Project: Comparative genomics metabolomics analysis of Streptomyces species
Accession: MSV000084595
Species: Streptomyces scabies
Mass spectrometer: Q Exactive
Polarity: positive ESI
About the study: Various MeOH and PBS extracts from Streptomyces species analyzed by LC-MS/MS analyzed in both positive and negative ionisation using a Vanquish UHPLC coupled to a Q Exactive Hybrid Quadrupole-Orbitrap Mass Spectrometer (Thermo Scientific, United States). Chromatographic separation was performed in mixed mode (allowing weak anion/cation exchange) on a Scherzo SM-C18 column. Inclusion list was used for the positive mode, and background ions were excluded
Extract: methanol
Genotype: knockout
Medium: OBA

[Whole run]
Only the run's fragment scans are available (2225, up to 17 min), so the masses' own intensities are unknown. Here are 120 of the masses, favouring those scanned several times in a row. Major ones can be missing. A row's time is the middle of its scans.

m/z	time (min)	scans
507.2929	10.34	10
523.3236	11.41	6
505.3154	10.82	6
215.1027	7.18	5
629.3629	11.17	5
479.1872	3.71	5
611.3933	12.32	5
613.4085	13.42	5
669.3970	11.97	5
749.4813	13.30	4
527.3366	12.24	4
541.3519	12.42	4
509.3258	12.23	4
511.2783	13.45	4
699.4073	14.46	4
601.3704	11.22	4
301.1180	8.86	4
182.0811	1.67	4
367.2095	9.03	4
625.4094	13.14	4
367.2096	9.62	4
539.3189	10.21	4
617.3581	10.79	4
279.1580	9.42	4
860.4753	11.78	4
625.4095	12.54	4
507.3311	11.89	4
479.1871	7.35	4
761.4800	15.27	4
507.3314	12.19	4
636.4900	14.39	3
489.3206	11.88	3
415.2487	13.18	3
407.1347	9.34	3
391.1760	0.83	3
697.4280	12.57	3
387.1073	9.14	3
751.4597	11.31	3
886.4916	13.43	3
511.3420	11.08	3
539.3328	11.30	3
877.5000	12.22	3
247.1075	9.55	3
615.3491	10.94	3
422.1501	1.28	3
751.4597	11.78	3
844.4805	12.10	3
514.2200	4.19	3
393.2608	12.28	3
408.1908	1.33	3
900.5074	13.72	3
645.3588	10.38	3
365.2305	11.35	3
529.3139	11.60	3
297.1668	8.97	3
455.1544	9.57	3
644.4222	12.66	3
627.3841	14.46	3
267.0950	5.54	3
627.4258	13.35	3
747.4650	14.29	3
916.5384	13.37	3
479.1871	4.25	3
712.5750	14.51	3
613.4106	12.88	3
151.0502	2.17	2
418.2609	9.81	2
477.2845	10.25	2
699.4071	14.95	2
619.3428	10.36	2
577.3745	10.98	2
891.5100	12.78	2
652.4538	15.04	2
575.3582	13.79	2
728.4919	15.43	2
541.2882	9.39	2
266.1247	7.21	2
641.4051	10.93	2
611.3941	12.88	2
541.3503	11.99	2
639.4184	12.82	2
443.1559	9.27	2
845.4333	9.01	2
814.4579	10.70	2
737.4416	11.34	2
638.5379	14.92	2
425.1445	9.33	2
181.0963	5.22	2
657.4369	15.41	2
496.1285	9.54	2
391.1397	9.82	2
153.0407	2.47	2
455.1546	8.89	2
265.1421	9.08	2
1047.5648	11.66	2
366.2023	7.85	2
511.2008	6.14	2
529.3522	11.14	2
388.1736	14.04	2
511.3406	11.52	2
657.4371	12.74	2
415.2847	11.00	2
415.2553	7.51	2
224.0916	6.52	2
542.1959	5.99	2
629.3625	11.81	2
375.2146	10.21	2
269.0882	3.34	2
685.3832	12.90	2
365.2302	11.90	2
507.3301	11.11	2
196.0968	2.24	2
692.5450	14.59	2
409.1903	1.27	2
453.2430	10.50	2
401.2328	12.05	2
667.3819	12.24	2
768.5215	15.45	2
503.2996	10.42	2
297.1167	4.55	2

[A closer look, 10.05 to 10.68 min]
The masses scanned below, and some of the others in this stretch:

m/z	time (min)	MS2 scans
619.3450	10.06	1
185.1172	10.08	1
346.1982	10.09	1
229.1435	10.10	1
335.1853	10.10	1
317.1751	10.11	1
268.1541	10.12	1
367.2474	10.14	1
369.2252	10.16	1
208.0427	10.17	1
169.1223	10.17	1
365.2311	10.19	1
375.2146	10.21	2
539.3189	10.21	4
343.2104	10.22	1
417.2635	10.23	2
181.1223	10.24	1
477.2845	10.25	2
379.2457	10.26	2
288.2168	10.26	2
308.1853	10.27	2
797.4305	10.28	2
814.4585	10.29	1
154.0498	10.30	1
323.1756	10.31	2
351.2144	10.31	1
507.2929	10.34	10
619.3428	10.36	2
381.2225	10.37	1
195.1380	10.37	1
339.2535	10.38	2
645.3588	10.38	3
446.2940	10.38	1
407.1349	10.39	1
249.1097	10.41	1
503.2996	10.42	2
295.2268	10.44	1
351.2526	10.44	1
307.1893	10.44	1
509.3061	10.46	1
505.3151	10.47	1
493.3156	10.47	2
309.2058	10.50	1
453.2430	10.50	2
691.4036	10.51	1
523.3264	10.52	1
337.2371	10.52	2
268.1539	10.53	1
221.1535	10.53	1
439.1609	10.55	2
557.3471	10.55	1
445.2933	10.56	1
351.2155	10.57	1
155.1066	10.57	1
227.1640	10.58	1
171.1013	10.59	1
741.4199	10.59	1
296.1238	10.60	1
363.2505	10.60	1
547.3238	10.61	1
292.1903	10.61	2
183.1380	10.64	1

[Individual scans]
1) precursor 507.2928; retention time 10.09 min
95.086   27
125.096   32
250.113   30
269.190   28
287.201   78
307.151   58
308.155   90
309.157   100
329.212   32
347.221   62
C26H44NaO8+; most likely C26H44O8 as [M+Na]+. No structure assigned. This scan alone may not settle the call. (p = 0.91).
Peak formulas, by exact mass: m/z 95.086 C7H11+; m/z 125.096 C8H13O+; m/z 269.190 C19H25O+; m/z 287.201 C19H27O2+; m/z 307.151 C15H24NaO5+; m/z 347.221 C21H31O4+

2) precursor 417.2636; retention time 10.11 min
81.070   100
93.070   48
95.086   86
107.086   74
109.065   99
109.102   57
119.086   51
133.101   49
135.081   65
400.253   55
Small ions: 135.081 C9H11O+, 133.101 C10H13+, 119.086 C9H11+, 109.102 C8H13+, 109.065 C7H9O+, 107.086 C8H11+, 95.086 C7H11+, 93.070 C7H9+, 81.070 C6H9+.

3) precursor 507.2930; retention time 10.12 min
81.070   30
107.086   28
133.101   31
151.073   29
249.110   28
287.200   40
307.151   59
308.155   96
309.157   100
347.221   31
C26H44NaO8+; most likely C26H44O8 as [M+Na]+. No structure assigned. This scan alone may not settle the call. (p = 0.91).
Peak formulas, by exact mass: m/z 81.070 C6H9+; m/z 107.086 C8H11+; m/z 133.101 C10H13+; m/z 151.073 C7H12NaO2+; m/z 249.110 C12H18NaO4+; m/z 287.200 C19H27O2+; m/z 307.151 C15H24NaO5+

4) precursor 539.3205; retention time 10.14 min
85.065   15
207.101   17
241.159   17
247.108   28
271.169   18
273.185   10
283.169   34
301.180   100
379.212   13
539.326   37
Small ions: 85.065 C5H9O+. Tentative formulas, best first: C28H44N4NaO5+ 0.08.

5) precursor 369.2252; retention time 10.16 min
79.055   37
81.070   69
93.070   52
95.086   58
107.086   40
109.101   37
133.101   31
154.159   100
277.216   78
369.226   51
Ion formula probably C18H34NaO6+. This ion alone may not settle the call. (p = 0.65).
Peak formulas, by exact mass: m/z 79.055 C6H7+; m/z 81.070 C6H9+; m/z 93.070 C7H9+; m/z 95.086 C7H11+; m/z 107.086 C8H11+; m/z 109.101 C8H13+; m/z 133.101 C10H13+; m/z 277.216 C18H29O2+; m/z 369.226 C18H34NaO6+ (precursor)

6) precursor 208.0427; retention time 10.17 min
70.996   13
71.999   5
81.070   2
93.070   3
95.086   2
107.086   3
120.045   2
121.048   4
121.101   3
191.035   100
Ion formula probably C10H10NO2S+. This scan alone may not settle the call. Much of the strong signal is not assigned to this ion.

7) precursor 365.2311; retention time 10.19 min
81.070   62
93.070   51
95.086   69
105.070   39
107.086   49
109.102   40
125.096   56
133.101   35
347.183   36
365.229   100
Small ions: 133.101 C10H13+, 125.096 C8H13O+, 109.102 C8H13+, 107.086 C8H11+, 105.070 C8H9+, 95.086 C7H11+, 93.070 C7H9+, 81.070 C6H9+.

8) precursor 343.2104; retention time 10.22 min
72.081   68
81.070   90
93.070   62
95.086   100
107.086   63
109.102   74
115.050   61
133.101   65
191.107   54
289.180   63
Losses from the precursor: 3 H2O to 289.180. Small ions: 133.101 C10H13+, 115.050 C4H7N2O2+, 109.102 C8H13+, 107.086 C8H11+, 95.086 C7H11+, 93.070 C7H9+, 81.070 C6H9+.

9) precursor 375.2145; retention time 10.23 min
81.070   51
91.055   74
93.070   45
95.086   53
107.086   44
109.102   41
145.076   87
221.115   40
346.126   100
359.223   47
Ion formula probably C20H32NaO5+. This scan alone may not settle the call. (p = 0.85).
Peak formulas, by exact mass: m/z 81.070 C6H9+; m/z 91.055 C7H7+; m/z 93.070 C7H9+; m/z 95.086 C7H11+; m/z 107.086 C8H11+; m/z 109.102 C8H13+; m/z 221.115 C11H18NaO3+

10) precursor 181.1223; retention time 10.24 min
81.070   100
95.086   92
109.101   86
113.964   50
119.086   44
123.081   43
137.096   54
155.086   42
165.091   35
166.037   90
C11H17O2+; most likely C11H16O2 as [M+H]+. No structure assigned. (p = 0.77).
Peak formulas, by exact mass: m/z 81.070 C6H9+; m/z 95.086 C7H11+ (C4H6O2 lost); m/z 109.101 C8H13+ (C3H4O2 lost); m/z 119.086 C9H11+ (C2H6O2 lost); m/z 123.081 C8H11O+ (C3H6O lost); m/z 137.096 C9H13O+ (C2H4O lost); m/z 165.091 C10H13O2+ (CH4 lost)

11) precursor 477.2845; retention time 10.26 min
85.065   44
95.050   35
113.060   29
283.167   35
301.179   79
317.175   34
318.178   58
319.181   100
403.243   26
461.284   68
Ion formula C27H41O7+; adduct and structure open.

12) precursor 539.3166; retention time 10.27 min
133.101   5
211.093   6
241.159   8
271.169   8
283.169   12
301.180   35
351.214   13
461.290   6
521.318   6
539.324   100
Small ions: 133.101 C10H13+.

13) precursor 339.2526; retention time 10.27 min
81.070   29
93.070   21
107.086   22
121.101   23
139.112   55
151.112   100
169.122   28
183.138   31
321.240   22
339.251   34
Ion formula C20H35O4+; adduct and structure open. (p = 1.00).
Peak formulas, by exact mass: m/z 81.070 C6H9+; m/z 93.070 C7H9+; m/z 107.086 C8H11+; m/z 121.101 C9H13+; m/z 139.112 C9H15O+; m/z 151.112 C10H15O+; m/z 169.122 C10H17O2+; m/z 183.138 C11H19O2+; m/z 339.251 C20H35O4+ (precursor)

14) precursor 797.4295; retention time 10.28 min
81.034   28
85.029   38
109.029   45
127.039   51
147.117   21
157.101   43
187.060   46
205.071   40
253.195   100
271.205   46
C41H65O15+; most likely C41H64O15 as [M+H]+. No structure assigned. (p = 0.76). Likely class: Steroids and steroid derivatives.
Peak formulas, by exact mass: m/z 81.034 C5H5O+; m/z 85.029 C4H5O2+; m/z 109.029 C6H5O2+; m/z 127.039 C6H7O3+; m/z 147.117 C11H15+; m/z 157.101 C12H13+; m/z 187.060 C8H11O5+; m/z 205.071 C8H13O6+; m/z 253.195 C19H25+; m/z 271.205 C19H27O+

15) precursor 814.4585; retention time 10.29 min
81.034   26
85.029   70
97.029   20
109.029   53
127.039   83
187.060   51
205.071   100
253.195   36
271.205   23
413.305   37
Appears at about the same time as scan 14, and the two masses fit one molecule, C41H64O15, as [M+H]+ there and [M+NH4]+ here. So this ion is probably C41H68NO15+.
Peak formulas, by exact mass: m/z 81.034 C5H5O+; m/z 85.029 C4H5O2+; m/z 97.029 C5H5O2+; m/z 109.029 C6H5O2+; m/z 127.039 C6H7O3+; m/z 187.060 C8H11O5+; m/z 205.071 C8H13O6+; m/z 253.195 C19H25+; m/z 271.205 C19H27O+; m/z 413.305 C27H41O3+

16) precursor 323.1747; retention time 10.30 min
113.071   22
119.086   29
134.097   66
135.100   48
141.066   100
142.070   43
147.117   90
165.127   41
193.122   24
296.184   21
Small ions: 165.127 C11H17O+, 147.117 C11H15+, 141.066 C6H9N2O2+, 134.097 C9H12N+, 119.086 C9H11+, 113.071 C5H9N2O+. Tentative formulas, best first: C20H23N2O2+ 0.27.

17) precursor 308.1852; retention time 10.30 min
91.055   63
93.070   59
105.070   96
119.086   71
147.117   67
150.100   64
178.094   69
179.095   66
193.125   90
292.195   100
Ion formula probably C17H26NO4+. (p = 0.57).
Peak formulas, by exact mass: m/z 91.055 C7H7+; m/z 93.070 C7H9+; m/z 105.070 C8H9+; m/z 119.086 C9H11+; m/z 147.117 C11H15+; m/z 179.095 C10H13NO2+•
Ranked candidates for C17H25NO4 [M+H]+: 9-Methylstreptimidone, CC=CC(C)=CC(C)C(=O)CC(O)CC1CC(=O)NC(=O)C1 0.10; not listed 0.90

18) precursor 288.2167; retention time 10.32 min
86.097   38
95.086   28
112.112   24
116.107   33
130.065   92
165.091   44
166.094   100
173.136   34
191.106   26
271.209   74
Ion formula probably C15H30NO4+. (p = 0.61).
Peak formulas, by exact mass: m/z 95.086 C7H11+

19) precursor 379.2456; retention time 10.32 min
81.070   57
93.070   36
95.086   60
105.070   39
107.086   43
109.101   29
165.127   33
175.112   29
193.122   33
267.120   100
Ion formula probably C20H36NaO5+. This ion alone may not settle the call. (p = 0.59).
Peak formulas, by exact mass: m/z 81.070 C6H9+; m/z 93.070 C7H9+; m/z 95.086 C7H11+; m/z 105.070 C8H9+; m/z 107.086 C8H11+; m/z 109.101 C8H13+; m/z 165.127 C11H17O+; m/z 175.112 C12H15O+; m/z 193.122 C12H17O2+; m/z 267.120 C12H20NaO5+

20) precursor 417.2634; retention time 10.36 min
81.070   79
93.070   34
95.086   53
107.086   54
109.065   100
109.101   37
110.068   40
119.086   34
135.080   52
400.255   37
Ion formula C25H37O5+; adduct and structure open. (p = 0.99).
Peak formulas, by exact mass: m/z 81.070 C6H9+; m/z 93.070 C7H9+; m/z 95.086 C7H11+; m/z 107.086 C8H11+; m/z 109.065 C7H9O+; m/z 109.101 C8H13+; m/z 119.086 C9H11+; m/z 135.080 C9H11O+

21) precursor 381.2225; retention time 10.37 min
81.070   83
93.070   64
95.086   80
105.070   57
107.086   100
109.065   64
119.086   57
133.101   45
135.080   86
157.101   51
Small ions: 157.101 C12H13+, 135.080 C9H11O+, 133.101 C10H13+, 119.086 C9H11+, 109.065 C7H9O+, 107.086 C8H11+, 105.070 C8H9+, 95.086 C7H11+, 93.070 C7H9+, 81.070 C6H9+. Tentative formulas, best first: C16H33N2O8+ 0.36.

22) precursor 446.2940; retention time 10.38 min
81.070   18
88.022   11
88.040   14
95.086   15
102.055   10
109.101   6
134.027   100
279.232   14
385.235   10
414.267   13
Small ions: 109.101 C8H13+, 102.055 C4H8NO2+, 95.086 C7H11+, 88.040 C3H6NO2+, 81.070 C6H9+. Tentative formulas, best first: C23H44NO5S+ 0.46.

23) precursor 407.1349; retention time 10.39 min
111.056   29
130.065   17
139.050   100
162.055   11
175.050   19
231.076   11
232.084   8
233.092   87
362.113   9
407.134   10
C21H19N4O5+; most likely C21H18N4O5 as [M+H]+. No structure assigned. (p = 0.98).
Peak formulas, by exact mass: m/z 111.056 C5H7N2O+; m/z 130.065 C9H8N+; m/z 139.050 C6H7N2O2+; m/z 162.055 C9H8NO2+; m/z 175.050 C9H7N2O2+; m/z 231.076 C12H11N2O3+; m/z 233.092 C12H13N2O3+; m/z 362.113 C20H16N3O4+ (CH3NO lost); m/z 407.134 C21H19N4O5+ (precursor)

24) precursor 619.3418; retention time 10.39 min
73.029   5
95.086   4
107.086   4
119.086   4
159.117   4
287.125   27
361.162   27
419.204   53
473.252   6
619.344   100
Small ions: 159.117 C12H15+, 119.086 C9H11+, 107.086 C8H11+, 95.086 C7H11+.

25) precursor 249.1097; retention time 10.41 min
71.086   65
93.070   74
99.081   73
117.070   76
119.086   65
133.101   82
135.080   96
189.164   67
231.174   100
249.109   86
Ion formula C12H18NaO4+; adduct and structure open. This ion alone may not settle the call. (p = 0.96).
Peak formulas, by exact mass: m/z 71.086 C5H11+; m/z 93.070 C7H9+; m/z 99.081 C6H11O+; m/z 117.070 C9H9+; m/z 119.086 C9H11+; m/z 133.101 C10H13+; m/z 135.080 C9H11O+; m/z 249.109 C12H18NaO4+ (precursor)

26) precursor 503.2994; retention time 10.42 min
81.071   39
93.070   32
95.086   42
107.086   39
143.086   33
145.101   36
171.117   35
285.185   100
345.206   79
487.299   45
Ion formula probably C29H43O7+. (p = 0.63).
Peak formulas, by exact mass: m/z 81.071 C6H9+; m/z 93.070 C7H9+; m/z 95.086 C7H11+; m/z 107.086 C8H11+; m/z 143.086 C11H11+; m/z 145.101 C11H13+; m/z 171.117 C13H15+; m/z 285.185 C19H25O2+; m/z 345.206 C21H29O4+

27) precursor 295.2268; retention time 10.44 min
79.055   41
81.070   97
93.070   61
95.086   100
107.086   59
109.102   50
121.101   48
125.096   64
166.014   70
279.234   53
Small ions: 125.096 C8H13O+, 121.101 C9H13+, 109.102 C8H13+, 107.086 C8H11+, 95.086 C7H11+, 93.070 C7H9+, 81.070 C6H9+, 79.055 C6H7+.

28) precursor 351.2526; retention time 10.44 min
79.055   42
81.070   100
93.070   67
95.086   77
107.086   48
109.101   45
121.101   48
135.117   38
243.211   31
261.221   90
Formula only (level 4): C21H34O4, [M+H]+.
Peak formulas, by exact mass: m/z 79.055 C6H7+; m/z 81.070 C6H9+; m/z 93.070 C7H9+; m/z 95.086 C7H11+; m/z 107.086 C8H11+; m/z 109.101 C8H13+; m/z 121.101 C9H13+; m/z 135.117 C10H15+; m/z 243.211 C18H27+; m/z 261.221 C18H29O+ (C3H6O3 lost)

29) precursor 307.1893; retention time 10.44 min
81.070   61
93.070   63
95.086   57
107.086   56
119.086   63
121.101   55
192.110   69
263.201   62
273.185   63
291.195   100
Ion formula probably C18H27O4+. This scan alone may not settle the call. (p = 0.74).
Peak formulas, by exact mass: m/z 81.070 C6H9+; m/z 93.070 C7H9+; m/z 95.086 C7H11+; m/z 107.086 C8H11+; m/z 119.086 C9H11+; m/z 121.101 C9H13+; m/z 263.201 C17H27O2+ (CO2 lost)

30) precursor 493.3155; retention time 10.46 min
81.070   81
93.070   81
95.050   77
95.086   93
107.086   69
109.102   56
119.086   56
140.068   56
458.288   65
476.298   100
C28H45O7+; most likely C28H44O7 as [M+H]+. No structure assigned. This scan alone may not settle the call. (p = 0.78).
Peak formulas, by exact mass: m/z 81.070 C6H9+; m/z 93.070 C7H9+; m/z 95.050 C6H7O+; m/z 95.086 C7H11+; m/z 107.086 C8H11+; m/z 109.102 C8H13+; m/z 119.086 C9H11+

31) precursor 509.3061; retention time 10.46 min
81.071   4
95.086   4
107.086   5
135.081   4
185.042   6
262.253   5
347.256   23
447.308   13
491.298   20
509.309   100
Tentative formulas, best first: C23H45N2O10+ 0.73. Top candidate: [M+H]+ of C23H44N2O10. Assuming C23H45N2O10+: fragment formulas: 491.298 C23H43N2O9+, 447.308 C22H43N2O7+, 347.256 C17H35N2O5+, 262.253 C18H32N+, 135.081 C9H11O+, 107.086 C8H11+, 95.086 C7H11+, 81.071 C6H9+.

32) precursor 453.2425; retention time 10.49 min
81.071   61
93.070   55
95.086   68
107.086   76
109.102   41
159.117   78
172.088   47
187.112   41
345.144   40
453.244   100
Small ions: 159.117 C12H15+, 109.102 C8H13+, 107.086 C8H11+, 95.086 C7H11+, 93.070 C7H9+.

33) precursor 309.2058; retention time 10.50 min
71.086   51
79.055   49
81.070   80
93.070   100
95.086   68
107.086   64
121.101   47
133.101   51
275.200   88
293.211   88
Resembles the [M+H-2H2O]+ spectrum of FA 18:2;O3 (m/z 293.2111); the precursor differs by +O. That gives C18H29O4+. Probably an extra oxygen (hydroxylated or oxidized form); the site is not known. Treat the relationship as a lead only.
Peak formulas, by exact mass: m/z 79.055 C6H7+; m/z 81.070 C6H9+; m/z 93.070 C7H9+; m/z 95.086 C7H11+; m/z 107.086 C8H11+; m/z 121.101 C9H13+; m/z 133.101 C10H13+

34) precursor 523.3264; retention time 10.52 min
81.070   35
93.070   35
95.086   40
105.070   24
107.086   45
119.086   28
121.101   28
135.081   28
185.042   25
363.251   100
Small ions: 135.081 C9H11O+, 121.101 C9H13+, 119.086 C9H11+, 107.086 C8H11+, 105.070 C8H9+, 95.086 C7H11+, 93.070 C7H9+, 81.070 C6H9+.

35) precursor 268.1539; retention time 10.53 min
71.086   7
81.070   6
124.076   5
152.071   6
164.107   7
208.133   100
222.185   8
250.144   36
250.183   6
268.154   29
Ion formula C14H22NO4+; adduct and structure open. (p = 0.98).
Peak formulas, by exact mass: m/z 71.086 C5H11+; m/z 81.070 C6H9+; m/z 124.076 C7H10NO+; m/z 152.071 C8H10NO2+; m/z 164.107 C10H14NO+; m/z 208.133 C12H18NO2+ (C2H4O2 lost); m/z 250.144 C14H20NO3+ (H2O lost); m/z 268.154 C14H22NO4+ (precursor)

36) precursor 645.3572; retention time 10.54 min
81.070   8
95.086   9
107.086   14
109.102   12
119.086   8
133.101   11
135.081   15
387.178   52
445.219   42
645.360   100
Small ions: 135.081 C9H11O+, 133.101 C10H13+, 119.086 C9H11+, 109.102 C8H13+, 107.086 C8H11+, 95.086 C7H11+.

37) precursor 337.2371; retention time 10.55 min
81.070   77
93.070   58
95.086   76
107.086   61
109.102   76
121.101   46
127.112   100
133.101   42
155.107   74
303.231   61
Ion formula C20H33O4+; adduct and structure open. (p = 1.00).
Peak formulas, by exact mass: m/z 81.070 C6H9+; m/z 93.070 C7H9+; m/z 95.086 C7H11+; m/z 107.086 C8H11+; m/z 109.102 C8H13+; m/z 121.101 C9H13+; m/z 127.112 C8H15O+; m/z 133.101 C10H13+; m/z 155.107 C9H15O2+

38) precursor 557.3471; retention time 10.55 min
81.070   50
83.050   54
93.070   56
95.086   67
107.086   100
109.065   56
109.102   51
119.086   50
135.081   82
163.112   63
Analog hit: carbenoxolone | CC1(C(=O)O)CCC2(C)CCC3(C)C(=CC(=O)C4C5(C)CCC(OC(=O)CCC(=O)O)C(C)(C)C5CCC43C)C2C1 | [M+H]+ | delta -14.0157 | -CH2. Ion C33H49O7+, neutral C33H48O7. The formula is firmer than the structure.
Peak formulas, by exact mass: m/z 81.070 C6H9+; m/z 83.050 C5H7O+; m/z 93.070 C7H9+; m/z 95.086 C7H11+; m/z 107.086 C8H11+; m/z 109.065 C7H9O+; m/z 109.102 C8H13+; m/z 119.086 C9H11+; m/z 135.081 C9H11O+; m/z 163.112 C11H15O+

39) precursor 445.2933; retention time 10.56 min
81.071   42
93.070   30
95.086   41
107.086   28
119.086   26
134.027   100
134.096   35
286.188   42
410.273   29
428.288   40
Small ions: 134.096 C9H12N+, 119.086 C9H11+, 107.086 C8H11+, 95.086 C7H11+, 93.070 C7H9+.

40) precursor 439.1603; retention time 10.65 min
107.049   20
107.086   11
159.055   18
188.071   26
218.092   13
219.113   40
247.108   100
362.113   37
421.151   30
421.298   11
[M+H]+ of C22H22N4O6; a weak lead is O-thaxtomin A, CN1C(=O)C(O)(Cc2ccccc2O)N(C)C(=O)C1Cc1c[nH]c2cccc([N+](=O)[O-])c12 or something close to it. (p = 0.51). Likely class: Carboxylic acids and derivatives.
Peak formulas, by exact mass: m/z 107.049 C7H7O+; m/z 107.086 C8H11+; m/z 159.055 C9H7N2O+; m/z 188.071 C11H10NO2+; m/z 218.092 C11H12N3O2+; m/z 219.113 C12H15N2O2+; m/z 247.108 C13H15N2O3+; m/z 362.113 C20H16N3O4+ (C2H7NO2 lost); m/z 421.151 C22H21N4O5+ (H2O lost)

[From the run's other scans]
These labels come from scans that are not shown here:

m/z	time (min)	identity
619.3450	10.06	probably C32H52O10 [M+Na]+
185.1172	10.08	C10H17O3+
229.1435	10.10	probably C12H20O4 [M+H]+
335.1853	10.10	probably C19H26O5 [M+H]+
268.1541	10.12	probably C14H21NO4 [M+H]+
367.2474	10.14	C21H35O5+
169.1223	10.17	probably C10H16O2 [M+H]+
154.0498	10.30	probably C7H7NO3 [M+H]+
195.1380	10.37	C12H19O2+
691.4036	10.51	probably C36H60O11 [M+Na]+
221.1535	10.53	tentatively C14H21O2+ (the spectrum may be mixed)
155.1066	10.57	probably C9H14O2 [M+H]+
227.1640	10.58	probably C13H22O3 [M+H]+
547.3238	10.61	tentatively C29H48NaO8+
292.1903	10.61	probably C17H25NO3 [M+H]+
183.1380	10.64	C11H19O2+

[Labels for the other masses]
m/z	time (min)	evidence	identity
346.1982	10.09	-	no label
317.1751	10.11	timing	probably [M+H-H2O]+ of the molecule that gives 335.1853 (C19H26O5)
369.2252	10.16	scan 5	tentatively C18H34NaO6+
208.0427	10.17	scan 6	tentatively C10H10NO2S+ (the spectrum may be mixed)
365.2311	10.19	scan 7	no label
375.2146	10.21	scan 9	tentatively C20H32NaO5+
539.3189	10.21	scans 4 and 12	no label
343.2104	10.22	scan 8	no label
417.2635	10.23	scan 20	C25H37O5+
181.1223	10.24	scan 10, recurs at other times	probably C11H16O2 [M+H]+ (perhaps background, or a peak's tail)
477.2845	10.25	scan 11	probably C27H41O7+
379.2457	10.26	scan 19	tentatively C20H36NaO5+
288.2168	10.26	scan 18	tentatively C15H30NO4+
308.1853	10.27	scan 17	tentatively C17H26NO4+
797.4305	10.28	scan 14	probably C41H64O15 [M+H]+
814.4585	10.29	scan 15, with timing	probably [M+NH4]+ of the molecule that gives 797.4305 (C41H64O15)
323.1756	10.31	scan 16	no label
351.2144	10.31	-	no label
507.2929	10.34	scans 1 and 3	probably C26H44O8 [M+Na]+
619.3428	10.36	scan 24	no label
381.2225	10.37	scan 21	no label
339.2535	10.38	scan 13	C20H35O4+
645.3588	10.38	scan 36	no label
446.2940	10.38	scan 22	no label
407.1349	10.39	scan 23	probably C21H18N4O5 [M+H]+
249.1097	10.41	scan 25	probably C12H18NaO4+
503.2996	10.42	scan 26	tentatively C29H43O7+
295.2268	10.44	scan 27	no label
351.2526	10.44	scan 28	probably C21H34O4 [M+H]+
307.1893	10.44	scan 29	tentatively C18H27O4+
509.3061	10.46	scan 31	no label
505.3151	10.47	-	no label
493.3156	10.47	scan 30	probably C28H44O7 [M+H]+
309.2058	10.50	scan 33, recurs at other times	C18H29O4+ (perhaps background, or a peak's tail)
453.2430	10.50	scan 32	no label
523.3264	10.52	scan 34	no label
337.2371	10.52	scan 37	C20H33O4+
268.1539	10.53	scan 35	C14H22NO4+
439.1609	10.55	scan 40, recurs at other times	tentatively O-thaxtomin A or an isomer, C22H22N4O6 [M+H]+ (perhaps background, or a peak's tail)
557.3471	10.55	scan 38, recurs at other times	probably C33H48O7 [M+H]+ (perhaps background, or a peak's tail)
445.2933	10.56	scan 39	no label
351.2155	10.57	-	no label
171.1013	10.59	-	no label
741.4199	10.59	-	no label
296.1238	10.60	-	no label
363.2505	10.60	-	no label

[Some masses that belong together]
- At 10.10 min, 2 masses probably come from one molecule, C19H26O5: 335.1853 [M+H]+ and 317.1751 [M+H-H2O]+.
- At 10.28 min, 2 masses probably come from one molecule, C41H64O15: 797.4305 [M+H]+ and 814.4585 [M+NH4]+.